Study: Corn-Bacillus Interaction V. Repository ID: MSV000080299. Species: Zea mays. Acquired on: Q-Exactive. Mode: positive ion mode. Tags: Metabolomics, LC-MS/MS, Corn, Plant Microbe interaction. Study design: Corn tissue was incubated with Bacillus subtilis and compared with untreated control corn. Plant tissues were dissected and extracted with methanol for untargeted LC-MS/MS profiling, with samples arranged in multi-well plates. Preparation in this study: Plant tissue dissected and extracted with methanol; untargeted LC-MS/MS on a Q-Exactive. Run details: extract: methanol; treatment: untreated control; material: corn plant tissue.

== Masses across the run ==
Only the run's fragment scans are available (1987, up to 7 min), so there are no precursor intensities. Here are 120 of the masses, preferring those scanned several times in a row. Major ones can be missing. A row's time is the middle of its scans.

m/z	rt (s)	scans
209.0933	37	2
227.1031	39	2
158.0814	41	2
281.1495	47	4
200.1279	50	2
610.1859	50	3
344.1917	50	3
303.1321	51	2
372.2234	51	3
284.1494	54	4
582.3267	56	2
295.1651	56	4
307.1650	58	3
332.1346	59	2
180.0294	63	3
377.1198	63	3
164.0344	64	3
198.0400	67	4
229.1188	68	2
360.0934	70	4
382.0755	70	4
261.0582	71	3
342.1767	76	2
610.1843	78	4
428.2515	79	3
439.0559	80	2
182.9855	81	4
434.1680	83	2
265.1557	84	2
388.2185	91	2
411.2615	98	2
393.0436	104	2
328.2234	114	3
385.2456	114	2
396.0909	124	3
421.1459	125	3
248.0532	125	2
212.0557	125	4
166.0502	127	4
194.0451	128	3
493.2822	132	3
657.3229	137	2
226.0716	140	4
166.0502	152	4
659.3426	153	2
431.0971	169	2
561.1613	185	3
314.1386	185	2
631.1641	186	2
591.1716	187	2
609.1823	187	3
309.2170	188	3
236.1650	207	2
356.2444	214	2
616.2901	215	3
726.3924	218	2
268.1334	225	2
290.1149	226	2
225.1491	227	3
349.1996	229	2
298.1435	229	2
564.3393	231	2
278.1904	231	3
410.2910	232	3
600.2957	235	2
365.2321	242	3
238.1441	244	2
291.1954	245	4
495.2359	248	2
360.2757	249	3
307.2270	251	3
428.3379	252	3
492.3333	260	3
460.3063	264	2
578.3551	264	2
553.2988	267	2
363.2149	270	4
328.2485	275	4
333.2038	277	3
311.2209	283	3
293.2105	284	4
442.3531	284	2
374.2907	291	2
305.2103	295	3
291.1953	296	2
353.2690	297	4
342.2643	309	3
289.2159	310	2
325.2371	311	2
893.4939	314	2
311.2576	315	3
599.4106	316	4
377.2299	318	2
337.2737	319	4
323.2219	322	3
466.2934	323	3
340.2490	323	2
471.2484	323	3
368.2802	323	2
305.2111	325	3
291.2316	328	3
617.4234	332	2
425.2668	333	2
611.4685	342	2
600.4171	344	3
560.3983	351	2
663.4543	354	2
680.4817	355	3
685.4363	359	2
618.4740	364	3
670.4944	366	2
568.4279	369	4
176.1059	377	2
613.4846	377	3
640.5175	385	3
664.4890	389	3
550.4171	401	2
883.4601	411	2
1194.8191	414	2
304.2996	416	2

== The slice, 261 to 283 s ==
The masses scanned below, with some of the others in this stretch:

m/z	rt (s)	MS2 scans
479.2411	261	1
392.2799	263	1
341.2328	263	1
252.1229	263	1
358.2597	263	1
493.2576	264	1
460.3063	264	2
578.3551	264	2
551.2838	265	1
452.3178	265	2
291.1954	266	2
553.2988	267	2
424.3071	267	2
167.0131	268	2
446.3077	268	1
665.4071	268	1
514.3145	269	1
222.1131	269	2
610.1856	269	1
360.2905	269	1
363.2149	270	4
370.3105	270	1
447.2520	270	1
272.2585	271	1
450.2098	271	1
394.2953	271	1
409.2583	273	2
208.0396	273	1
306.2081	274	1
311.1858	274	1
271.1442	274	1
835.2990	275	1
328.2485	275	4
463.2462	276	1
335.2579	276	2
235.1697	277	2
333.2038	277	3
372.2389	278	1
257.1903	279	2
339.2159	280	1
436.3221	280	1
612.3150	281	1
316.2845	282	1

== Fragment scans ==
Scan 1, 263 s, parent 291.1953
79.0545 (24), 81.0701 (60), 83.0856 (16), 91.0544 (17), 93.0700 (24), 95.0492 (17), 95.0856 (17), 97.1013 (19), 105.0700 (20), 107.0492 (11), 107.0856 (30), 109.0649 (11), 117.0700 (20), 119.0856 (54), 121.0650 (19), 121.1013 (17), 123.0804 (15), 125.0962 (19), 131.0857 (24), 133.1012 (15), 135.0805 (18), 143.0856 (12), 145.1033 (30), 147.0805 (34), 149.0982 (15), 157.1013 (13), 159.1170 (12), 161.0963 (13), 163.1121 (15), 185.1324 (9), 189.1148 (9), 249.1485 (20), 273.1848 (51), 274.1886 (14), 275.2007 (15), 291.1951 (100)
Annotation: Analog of FA 18:4;O; mass difference -2.0157, -H2. Ion C18H27O3+, neutral C18H26O3. The scaffold is a hypothesis.
Peaks: m/z 291.1951 precursor; m/z 273.1848 C18H25O2+ (H2O lost); m/z 163.1121 C11H15O+; m/z 161.0963 C11H13O+; m/z 159.1170 C12H15+; m/z 157.1013 C12H13+; m/z 147.0805 C10H11O+; m/z 143.0856 C11H11+; m/z 135.0805 C9H11O+; m/z 133.1012 C10H13+; m/z 131.0857 C10H11+; m/z 125.0962 C8H13O+; m/z 123.0804 C8H11O+; m/z 121.0650 C8H9O+; m/z 119.0856 C9H11+; m/z 117.0700 C9H9+; m/z 109.0649 C7H9O+; m/z 107.0856 C8H11+; m/z 107.0492 C7H7O+; m/z 105.0700 C8H9+; m/z 97.1013 C7H13+; m/z 95.0856 C7H11+; m/z 95.0492 C6H7O+; m/z 93.0700 C7H9+; m/z 91.0544 C7H7+; m/z 83.0856 C6H11+; m/z 81.0701 C6H9+; m/z 79.0545 C6H7+

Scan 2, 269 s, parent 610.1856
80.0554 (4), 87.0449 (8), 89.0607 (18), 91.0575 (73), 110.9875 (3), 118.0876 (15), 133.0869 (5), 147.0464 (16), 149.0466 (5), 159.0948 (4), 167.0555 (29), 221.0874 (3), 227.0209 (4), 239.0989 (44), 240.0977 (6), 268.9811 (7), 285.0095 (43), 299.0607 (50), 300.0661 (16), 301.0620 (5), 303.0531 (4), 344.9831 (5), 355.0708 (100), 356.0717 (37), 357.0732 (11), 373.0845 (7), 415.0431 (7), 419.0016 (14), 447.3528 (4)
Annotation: Reads as siloxane background ion.

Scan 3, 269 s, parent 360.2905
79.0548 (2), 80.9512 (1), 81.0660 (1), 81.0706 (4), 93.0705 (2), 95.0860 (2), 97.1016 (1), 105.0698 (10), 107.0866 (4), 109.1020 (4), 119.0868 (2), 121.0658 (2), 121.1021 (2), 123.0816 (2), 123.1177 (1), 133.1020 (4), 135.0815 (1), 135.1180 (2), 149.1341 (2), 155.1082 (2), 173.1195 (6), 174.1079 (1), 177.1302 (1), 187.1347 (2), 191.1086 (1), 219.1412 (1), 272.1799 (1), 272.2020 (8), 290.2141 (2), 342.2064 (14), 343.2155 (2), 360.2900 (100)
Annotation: Fragments with one fitting formula: 135.0815 C9H11O+, 133.1020 C10H13+, 123.1177 C9H15+, 121.0658 C8H9O+, 109.1020 C8H13+, 105.0698 C8H9+, 97.1016 C7H13+, 95.0860 C7H11+, 93.0705 C7H9+, 81.0706 C6H9+, 79.0548 C6H7+. No confident formula. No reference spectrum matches.

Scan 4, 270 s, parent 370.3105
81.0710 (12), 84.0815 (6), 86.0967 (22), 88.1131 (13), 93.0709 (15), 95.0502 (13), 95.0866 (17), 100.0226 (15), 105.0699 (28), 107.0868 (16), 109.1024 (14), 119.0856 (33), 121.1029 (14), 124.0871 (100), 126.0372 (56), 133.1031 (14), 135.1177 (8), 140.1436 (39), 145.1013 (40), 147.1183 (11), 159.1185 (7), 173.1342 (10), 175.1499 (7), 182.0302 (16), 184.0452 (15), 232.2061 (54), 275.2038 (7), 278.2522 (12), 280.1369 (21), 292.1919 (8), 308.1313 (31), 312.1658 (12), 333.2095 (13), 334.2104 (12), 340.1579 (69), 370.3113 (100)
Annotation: Fragments with one fitting formula: 145.1013 C11H13+, 140.1436 C9H18N+, 135.1177 C10H15+, 119.0856 C9H11+, 105.0699 C8H9+, 93.0709 C7H9+, 88.1131 C5H14N+, 86.0967 C5H12N+, 84.0815 C5H10N+. No confident formula. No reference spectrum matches.

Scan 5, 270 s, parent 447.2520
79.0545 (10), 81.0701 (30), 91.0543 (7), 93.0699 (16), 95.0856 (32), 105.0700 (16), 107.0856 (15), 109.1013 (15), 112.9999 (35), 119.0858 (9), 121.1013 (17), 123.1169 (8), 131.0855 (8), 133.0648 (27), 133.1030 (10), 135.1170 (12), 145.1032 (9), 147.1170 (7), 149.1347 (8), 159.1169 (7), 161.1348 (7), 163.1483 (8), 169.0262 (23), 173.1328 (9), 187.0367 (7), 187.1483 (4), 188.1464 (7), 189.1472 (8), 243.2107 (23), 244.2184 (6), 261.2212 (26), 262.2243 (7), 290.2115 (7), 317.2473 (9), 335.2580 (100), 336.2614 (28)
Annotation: Ion C22H40O7P+, likely [M+H]+ of C22H39O7P; structure open. Class: Glycerophospholipids.
Peaks: m/z 335.2580 C21H35O3+; m/z 317.2473 C21H33O2+; m/z 261.2212 C18H29O+; m/z 243.2107 C18H27+; m/z 187.1483 C14H19+; m/z 187.0367 C4H12O6P+; m/z 173.1328 C13H17+; m/z 169.0262 C4H10O5P+; m/z 163.1483 C12H19+; m/z 159.1169 C12H15+; m/z 147.1170 C11H15+; m/z 135.1170 C10H15+; m/z 133.0648 C9H9O+; m/z 131.0855 C10H11+; m/z 123.1169 C9H15+; m/z 119.0858 C9H11+; m/z 112.9999 CH6O4P+; m/z 109.1013 C8H13+; m/z 107.0856 C8H11+; m/z 105.0700 C8H9+; m/z 95.0856 C7H11+; m/z 93.0699 C7H9+; m/z 91.0543 C7H7+; m/z 81.0701 C6H9+; m/z 79.0545 C6H7+
Ranked candidates for C22H39O7P [M+H]+: CCC=CCC=CCC=CCCCCCCCC(=O)OCC(O)COP(=O)(O)OC (in silico) 0.11; CCC=CCC=CCC=CCCCCCCCC(=O)OC(CO)COP(=O)(O)OC (in silico) 0.04; not listed 0.85

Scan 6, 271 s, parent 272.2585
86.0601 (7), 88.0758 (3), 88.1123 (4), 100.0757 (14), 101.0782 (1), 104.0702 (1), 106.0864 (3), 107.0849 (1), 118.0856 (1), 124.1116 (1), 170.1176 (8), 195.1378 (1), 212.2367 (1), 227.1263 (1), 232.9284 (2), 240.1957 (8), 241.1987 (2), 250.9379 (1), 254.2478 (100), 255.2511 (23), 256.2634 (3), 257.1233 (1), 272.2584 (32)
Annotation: Ion C16H34NO2+, likely [M+H]+ of C16H33NO2; structure open.
Peaks: m/z 272.2584 precursor; m/z 254.2478 C16H32NO+ (H2O lost); m/z 100.0757 C5H10NO+; m/z 88.1123 C5H14N+; m/z 86.0601 C4H8NO+
Ranked candidates for C16H33NO2 [M+H]+: CCCCCCCCCCCCN1CCOC(O)C1 (in silico) 0.11; not listed 0.89

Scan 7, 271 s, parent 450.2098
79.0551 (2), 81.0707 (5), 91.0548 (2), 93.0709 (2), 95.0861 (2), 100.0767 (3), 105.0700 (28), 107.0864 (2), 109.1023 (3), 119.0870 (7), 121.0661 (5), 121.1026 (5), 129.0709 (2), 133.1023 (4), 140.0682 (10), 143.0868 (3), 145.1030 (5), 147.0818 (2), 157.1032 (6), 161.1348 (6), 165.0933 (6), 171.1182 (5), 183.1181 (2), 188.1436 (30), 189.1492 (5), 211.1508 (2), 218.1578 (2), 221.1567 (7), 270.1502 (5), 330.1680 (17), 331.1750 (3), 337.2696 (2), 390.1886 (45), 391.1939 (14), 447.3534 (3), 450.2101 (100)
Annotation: Neutral losses: C2H4O2 to 390.1886. Fragments with one fitting formula: 133.1023 C10H13+, 107.0864 C8H11+, 105.0700 C8H9+, 100.0767 C5H10NO+, 95.0861 C7H11+, 91.0548 C7H7+, 81.0707 C6H9+, 79.0551 C6H7+. No confident formula. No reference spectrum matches.

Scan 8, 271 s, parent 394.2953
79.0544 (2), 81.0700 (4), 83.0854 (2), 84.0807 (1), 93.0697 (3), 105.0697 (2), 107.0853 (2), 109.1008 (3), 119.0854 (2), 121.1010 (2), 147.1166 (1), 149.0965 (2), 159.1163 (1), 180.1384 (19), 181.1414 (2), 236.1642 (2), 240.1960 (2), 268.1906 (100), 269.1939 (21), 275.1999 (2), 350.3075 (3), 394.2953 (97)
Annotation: Best ion formula, uncertain: C23H40NO4+. This scan alone may not settle the call.
Peaks: m/z 394.2953 precursor; m/z 268.1906 C15H26NO3+; m/z 180.1384 C11H18NO+

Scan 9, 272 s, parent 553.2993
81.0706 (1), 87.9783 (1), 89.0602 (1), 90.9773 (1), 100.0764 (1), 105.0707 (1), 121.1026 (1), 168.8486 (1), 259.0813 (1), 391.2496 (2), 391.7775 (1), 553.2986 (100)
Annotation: A weak lead: MGMG 18:3;O, C27H46O10, [M+Na]+. Another ion of the same compound would help confirm this.
Peaks: m/z 553.2986 precursor; m/z 391.2496 C23H35O5+; m/z 259.0813 C11H15O7+; m/z 105.0707 C8H9+; m/z 89.0602 C4H9O2+; m/z 81.0706 C6H9+

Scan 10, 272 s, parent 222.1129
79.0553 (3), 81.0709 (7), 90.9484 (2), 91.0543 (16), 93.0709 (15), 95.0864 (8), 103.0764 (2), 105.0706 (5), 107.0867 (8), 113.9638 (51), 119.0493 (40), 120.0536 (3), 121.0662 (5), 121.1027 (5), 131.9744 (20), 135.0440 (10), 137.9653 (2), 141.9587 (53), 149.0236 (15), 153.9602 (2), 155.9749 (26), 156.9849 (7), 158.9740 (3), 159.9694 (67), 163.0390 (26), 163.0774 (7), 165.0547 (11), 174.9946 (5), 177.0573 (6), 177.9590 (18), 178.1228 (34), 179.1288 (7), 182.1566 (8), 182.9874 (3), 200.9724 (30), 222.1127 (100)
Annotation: The ion is C12H16NO3+. This scan alone may not settle the call.

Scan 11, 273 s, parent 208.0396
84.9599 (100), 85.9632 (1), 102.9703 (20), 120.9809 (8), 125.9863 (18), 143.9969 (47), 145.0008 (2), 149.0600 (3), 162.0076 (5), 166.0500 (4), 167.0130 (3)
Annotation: Likely calcium adduct ion: CaC7H10N3O2+.

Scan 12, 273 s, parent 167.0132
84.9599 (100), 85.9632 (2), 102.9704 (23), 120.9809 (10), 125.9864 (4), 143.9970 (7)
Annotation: Reads as inorganic or metal-containing ion.

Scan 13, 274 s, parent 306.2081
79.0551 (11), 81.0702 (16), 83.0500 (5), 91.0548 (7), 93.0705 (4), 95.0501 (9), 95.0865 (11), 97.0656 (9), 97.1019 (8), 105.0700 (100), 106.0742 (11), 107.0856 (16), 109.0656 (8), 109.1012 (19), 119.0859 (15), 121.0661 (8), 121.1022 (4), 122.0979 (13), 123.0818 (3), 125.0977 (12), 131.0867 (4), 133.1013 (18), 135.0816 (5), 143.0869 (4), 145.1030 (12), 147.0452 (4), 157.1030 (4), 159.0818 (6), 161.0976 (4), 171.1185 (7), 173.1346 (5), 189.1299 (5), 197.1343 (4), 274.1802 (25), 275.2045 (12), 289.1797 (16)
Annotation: Ion C18H28NO3+, likely [M+H]+ of C18H27NO3; structure open.
Peaks: m/z 289.1797 C18H25O3+ (NH3 lost); m/z 274.1802 C17H24NO2+ (CH4O lost); m/z 133.1013 C10H13+; m/z 119.0859 C9H11+; m/z 109.1012 C8H13+; m/z 109.0656 C7H9O+; m/z 107.0856 C8H11+; m/z 105.0700 C8H9+; m/z 97.1019 C7H13+; m/z 97.0656 C6H9O+; m/z 95.0865 C7H11+; m/z 95.0501 C6H7O+; m/z 93.0705 C7H9+; m/z 91.0548 C7H7+; m/z 83.0500 C5H7O+; m/z 81.0702 C6H9+; m/z 79.0551 C6H7+
Ranked candidates for C18H27NO3 [M+H]+: 10-oxo-10-(2-phenylethylamino)decanoic acid, O=C(O)CCCCCCCCC(=O)NCCc1ccccc1 (in silico) 0.13; not listed 0.87

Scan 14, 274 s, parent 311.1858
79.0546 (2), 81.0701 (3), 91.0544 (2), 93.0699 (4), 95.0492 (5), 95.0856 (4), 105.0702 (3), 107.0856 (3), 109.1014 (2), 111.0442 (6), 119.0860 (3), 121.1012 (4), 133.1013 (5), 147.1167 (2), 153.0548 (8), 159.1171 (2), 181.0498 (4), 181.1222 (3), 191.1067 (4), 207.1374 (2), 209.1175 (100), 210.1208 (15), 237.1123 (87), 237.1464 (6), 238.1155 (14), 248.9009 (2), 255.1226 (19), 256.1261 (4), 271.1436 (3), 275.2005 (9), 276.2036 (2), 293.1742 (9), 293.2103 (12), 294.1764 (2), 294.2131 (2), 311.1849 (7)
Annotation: Ion C17H27O5+, likely [M+H]+ of C17H26O5; structure open.
Peaks: m/z 311.1849 precursor; m/z 293.1742 C17H25O4+ (H2O lost); m/z 255.1226 C13H19O5+ (C4H8 lost); m/z 237.1123 C13H17O4+ (C4H10O lost); m/z 209.1175 C12H17O3+; m/z 191.1067 C12H15O2+; m/z 181.0498 C9H9O4+; m/z 153.0548 C8H9O3+; m/z 133.1013 C10H13+; m/z 111.0442 C6H7O2+; m/z 95.0492 C6H7O+; m/z 93.0699 C7H9+

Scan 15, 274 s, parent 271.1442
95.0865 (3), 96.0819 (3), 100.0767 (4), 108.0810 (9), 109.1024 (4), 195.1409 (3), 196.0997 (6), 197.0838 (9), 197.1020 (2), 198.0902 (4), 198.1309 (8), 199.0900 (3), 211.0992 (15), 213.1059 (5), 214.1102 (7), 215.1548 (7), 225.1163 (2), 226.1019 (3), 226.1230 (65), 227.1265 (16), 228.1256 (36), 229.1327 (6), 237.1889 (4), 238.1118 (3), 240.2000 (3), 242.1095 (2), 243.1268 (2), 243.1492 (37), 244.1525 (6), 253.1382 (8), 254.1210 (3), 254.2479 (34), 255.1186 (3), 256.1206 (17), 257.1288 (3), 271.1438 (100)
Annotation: Ion C16H19N2O2+, likely [M+H]+ of C16H18N2O2; structure open.
Peaks: m/z 271.1438 precursor; m/z 257.1288 C15H17N2O2+ (CH2 lost); m/z 256.1206 C15H16N2O2+•; m/z 243.1492 C15H19N2O+ (CO lost); m/z 229.1327 C14H17N2O+ (C2H2O lost); m/z 228.1256 C14H16N2O+•; m/z 226.1230 C15H16NO+ (CH3NO lost); m/z 215.1548 C14H19N2+ (C2O2 lost); m/z 214.1102 C13H14N2O+•; m/z 211.0992 C14H13NO+•; m/z 197.0838 C13H11NO+•; m/z 108.0810 C7H10N+; m/z 100.0767 C5H10NO+

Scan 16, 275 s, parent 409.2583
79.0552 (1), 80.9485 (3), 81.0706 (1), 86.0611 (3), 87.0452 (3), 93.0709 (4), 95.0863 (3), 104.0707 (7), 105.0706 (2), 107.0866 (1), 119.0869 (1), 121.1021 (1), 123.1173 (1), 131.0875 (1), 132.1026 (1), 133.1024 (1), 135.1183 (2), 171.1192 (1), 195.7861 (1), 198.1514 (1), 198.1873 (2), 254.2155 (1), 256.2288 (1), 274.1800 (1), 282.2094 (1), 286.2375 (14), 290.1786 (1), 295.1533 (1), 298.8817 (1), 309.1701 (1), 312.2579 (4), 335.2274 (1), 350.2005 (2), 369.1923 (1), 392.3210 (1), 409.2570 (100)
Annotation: Best ion formula, uncertain: C23H37O6+.

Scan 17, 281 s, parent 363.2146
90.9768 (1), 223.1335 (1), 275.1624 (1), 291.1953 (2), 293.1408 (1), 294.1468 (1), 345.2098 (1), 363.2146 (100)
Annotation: Ion C19H32NaO5+, likely [M+Na]+ of C19H32O5; structure open.
Peaks: m/z 363.2146 precursor; m/z 291.1953 C18H27O3+; m/z 275.1624 C15H24NaO3+ (C4H8O2 lost); m/z 223.1335 C13H19O3+

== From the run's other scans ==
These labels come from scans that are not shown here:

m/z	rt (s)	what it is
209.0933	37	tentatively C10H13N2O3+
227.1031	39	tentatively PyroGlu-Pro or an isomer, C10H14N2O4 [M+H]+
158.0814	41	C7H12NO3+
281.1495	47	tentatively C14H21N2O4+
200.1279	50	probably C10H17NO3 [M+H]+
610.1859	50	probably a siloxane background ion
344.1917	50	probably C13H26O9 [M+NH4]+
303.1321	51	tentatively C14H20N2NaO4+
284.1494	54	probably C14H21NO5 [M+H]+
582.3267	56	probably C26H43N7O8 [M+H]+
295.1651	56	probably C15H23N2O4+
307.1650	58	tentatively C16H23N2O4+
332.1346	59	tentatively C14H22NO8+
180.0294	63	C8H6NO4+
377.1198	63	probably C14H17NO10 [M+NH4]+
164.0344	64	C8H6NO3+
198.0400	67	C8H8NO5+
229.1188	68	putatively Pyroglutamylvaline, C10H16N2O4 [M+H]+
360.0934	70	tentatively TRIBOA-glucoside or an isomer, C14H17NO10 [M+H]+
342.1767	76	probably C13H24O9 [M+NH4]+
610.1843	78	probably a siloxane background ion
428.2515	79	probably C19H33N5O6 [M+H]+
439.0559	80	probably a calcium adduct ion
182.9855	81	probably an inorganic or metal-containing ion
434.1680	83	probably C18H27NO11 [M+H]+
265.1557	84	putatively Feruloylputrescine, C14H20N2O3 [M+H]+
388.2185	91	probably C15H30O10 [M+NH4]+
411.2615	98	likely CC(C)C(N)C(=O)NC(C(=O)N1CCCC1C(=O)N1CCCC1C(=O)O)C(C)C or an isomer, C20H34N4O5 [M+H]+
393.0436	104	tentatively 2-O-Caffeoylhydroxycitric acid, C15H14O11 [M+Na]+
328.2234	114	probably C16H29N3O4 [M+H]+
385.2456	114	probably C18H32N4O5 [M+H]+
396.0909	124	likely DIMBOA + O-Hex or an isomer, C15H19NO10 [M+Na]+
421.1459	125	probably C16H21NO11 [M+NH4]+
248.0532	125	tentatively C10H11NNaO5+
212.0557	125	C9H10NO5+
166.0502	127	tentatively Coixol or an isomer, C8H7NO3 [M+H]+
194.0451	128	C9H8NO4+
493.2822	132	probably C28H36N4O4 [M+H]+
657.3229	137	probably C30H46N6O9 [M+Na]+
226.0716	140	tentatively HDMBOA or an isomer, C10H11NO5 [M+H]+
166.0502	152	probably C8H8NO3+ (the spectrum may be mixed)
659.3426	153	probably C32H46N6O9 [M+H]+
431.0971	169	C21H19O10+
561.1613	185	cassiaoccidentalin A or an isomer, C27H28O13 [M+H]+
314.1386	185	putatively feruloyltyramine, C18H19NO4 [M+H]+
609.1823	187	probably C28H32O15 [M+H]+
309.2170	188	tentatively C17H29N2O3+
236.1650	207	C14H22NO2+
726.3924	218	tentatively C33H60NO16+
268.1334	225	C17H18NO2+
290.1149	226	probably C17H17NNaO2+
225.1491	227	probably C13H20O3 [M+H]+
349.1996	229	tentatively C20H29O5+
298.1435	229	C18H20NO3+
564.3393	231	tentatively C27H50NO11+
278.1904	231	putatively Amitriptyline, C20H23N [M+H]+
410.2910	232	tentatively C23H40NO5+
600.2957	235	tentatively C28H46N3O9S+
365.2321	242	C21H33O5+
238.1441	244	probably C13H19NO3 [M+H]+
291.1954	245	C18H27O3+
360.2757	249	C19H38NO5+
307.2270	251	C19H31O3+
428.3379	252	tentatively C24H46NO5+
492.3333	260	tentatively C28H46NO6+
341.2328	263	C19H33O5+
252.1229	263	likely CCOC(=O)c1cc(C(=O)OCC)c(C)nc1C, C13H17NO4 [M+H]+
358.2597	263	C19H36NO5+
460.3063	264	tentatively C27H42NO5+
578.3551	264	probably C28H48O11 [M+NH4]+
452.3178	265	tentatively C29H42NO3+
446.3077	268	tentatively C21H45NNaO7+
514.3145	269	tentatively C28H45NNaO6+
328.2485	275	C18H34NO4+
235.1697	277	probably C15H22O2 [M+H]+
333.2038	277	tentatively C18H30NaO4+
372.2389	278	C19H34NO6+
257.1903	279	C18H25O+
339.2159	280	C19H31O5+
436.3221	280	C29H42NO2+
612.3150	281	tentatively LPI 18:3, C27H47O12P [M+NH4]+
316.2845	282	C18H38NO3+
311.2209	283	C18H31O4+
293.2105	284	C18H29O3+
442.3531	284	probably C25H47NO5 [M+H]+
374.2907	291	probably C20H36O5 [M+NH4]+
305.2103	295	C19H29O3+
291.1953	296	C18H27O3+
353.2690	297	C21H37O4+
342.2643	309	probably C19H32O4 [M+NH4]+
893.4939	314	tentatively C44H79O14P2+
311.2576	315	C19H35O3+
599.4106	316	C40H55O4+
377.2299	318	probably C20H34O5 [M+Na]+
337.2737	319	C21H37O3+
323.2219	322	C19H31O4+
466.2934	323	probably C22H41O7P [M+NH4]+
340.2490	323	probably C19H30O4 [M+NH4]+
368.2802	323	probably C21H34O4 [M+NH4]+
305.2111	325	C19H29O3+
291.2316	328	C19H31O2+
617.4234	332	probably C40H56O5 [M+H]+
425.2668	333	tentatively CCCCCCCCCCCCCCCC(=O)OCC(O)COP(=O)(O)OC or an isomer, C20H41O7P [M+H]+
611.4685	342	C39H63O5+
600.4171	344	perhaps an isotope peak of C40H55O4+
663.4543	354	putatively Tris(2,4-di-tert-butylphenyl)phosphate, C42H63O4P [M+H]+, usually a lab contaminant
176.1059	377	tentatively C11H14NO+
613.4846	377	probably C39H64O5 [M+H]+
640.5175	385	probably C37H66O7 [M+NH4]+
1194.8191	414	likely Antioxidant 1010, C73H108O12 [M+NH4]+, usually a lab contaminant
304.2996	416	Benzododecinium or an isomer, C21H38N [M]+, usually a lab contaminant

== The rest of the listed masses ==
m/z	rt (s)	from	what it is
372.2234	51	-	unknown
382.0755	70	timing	probably [M+Na]+ of the molecule that gives 360.0934 (tentatively TRIBOA-glucoside or an isomer)
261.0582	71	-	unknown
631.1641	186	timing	probably [M+Na]+ of the molecule that gives 609.1823 (C28H32O15)
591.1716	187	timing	probably [M+H-H2O]+ of the molecule that gives 609.1823 (C28H32O15)
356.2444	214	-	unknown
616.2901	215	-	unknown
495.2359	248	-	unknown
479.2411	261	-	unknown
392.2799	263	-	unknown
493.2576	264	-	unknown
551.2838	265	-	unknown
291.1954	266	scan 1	C18H27O3+
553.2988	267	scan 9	tentatively MGMG 18:3;O, C27H46O10 [M+Na]+
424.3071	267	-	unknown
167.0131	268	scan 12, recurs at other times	probably an inorganic or metal-containing ion (perhaps background, or a peak's tail)
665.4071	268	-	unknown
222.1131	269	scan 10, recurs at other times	probably C12H16NO3+ (perhaps background, or a peak's tail)
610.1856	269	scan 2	probably a siloxane background ion
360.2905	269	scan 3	unknown
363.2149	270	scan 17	probably C19H32O5 [M+Na]+
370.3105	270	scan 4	unknown
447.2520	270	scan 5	probably C22H39O7P [M+H]+
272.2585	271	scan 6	probably C16H33NO2 [M+H]+
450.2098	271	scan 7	unknown
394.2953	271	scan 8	tentatively C23H40NO4+
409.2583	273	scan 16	tentatively C23H37O6+
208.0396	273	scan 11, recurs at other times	probably a calcium adduct ion (perhaps background, or a peak's tail)
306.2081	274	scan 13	probably C18H27NO3 [M+H]+
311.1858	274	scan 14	probably C17H26O5 [M+H]+
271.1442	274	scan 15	probably C16H18N2O2 [M+H]+
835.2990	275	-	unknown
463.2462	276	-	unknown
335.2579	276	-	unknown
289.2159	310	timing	probably [M+H-2H2O]+ of the molecule that gives 342.2643 (C19H32O4)
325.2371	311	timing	probably [M+H]+ of the molecule that gives 342.2643 (C19H32O4)
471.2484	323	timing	probably [M+Na]+ of the molecule that gives 466.2934 (C22H41O7P)
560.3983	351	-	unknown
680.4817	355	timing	probably [M+NH4]+ of the molecule that gives 663.4543 (putatively Tris(2,4-di-tert-butylphenyl)phosphate), usually a lab contaminant
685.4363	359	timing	probably [M+Na]+ of the molecule that gives 663.4543 (putatively Tris(2,4-di-tert-butylphenyl)phosphate), usually a lab contaminant
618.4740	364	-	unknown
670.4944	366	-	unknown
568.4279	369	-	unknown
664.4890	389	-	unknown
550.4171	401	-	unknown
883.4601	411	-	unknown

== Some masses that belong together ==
- At 70 s, 2 masses probably come from one molecule, tentatively TRIBOA-glucoside or an isomer (C14H17NO10): 360.0934 [M+H]+ and 382.0755 [M+Na]+.
- At 187 s, 3 masses probably come from one molecule, C28H32O15: 609.1823 [M+H]+, 631.1641 [M+Na]+ and 591.1716 [M+H-H2O]+.
- At 309 s, 3 masses probably come from one molecule, C19H32O4: 342.2643 [M+NH4]+, 325.2371 [M+H]+ and 289.2159 [M+H-2H2O]+.
- At 323 s, 2 masses probably come from one molecule, C22H41O7P: 466.2934 [M+NH4]+ and 471.2484 [M+Na]+.
- At 354 s, 3 masses probably come from one molecule, putatively Tris(2,4-di-tert-butylphenyl)phosphate (C42H63O4P), usually a lab contaminant: 663.4543 [M+H]+, 685.4363 [M+Na]+ and 680.4817 [M+NH4]+.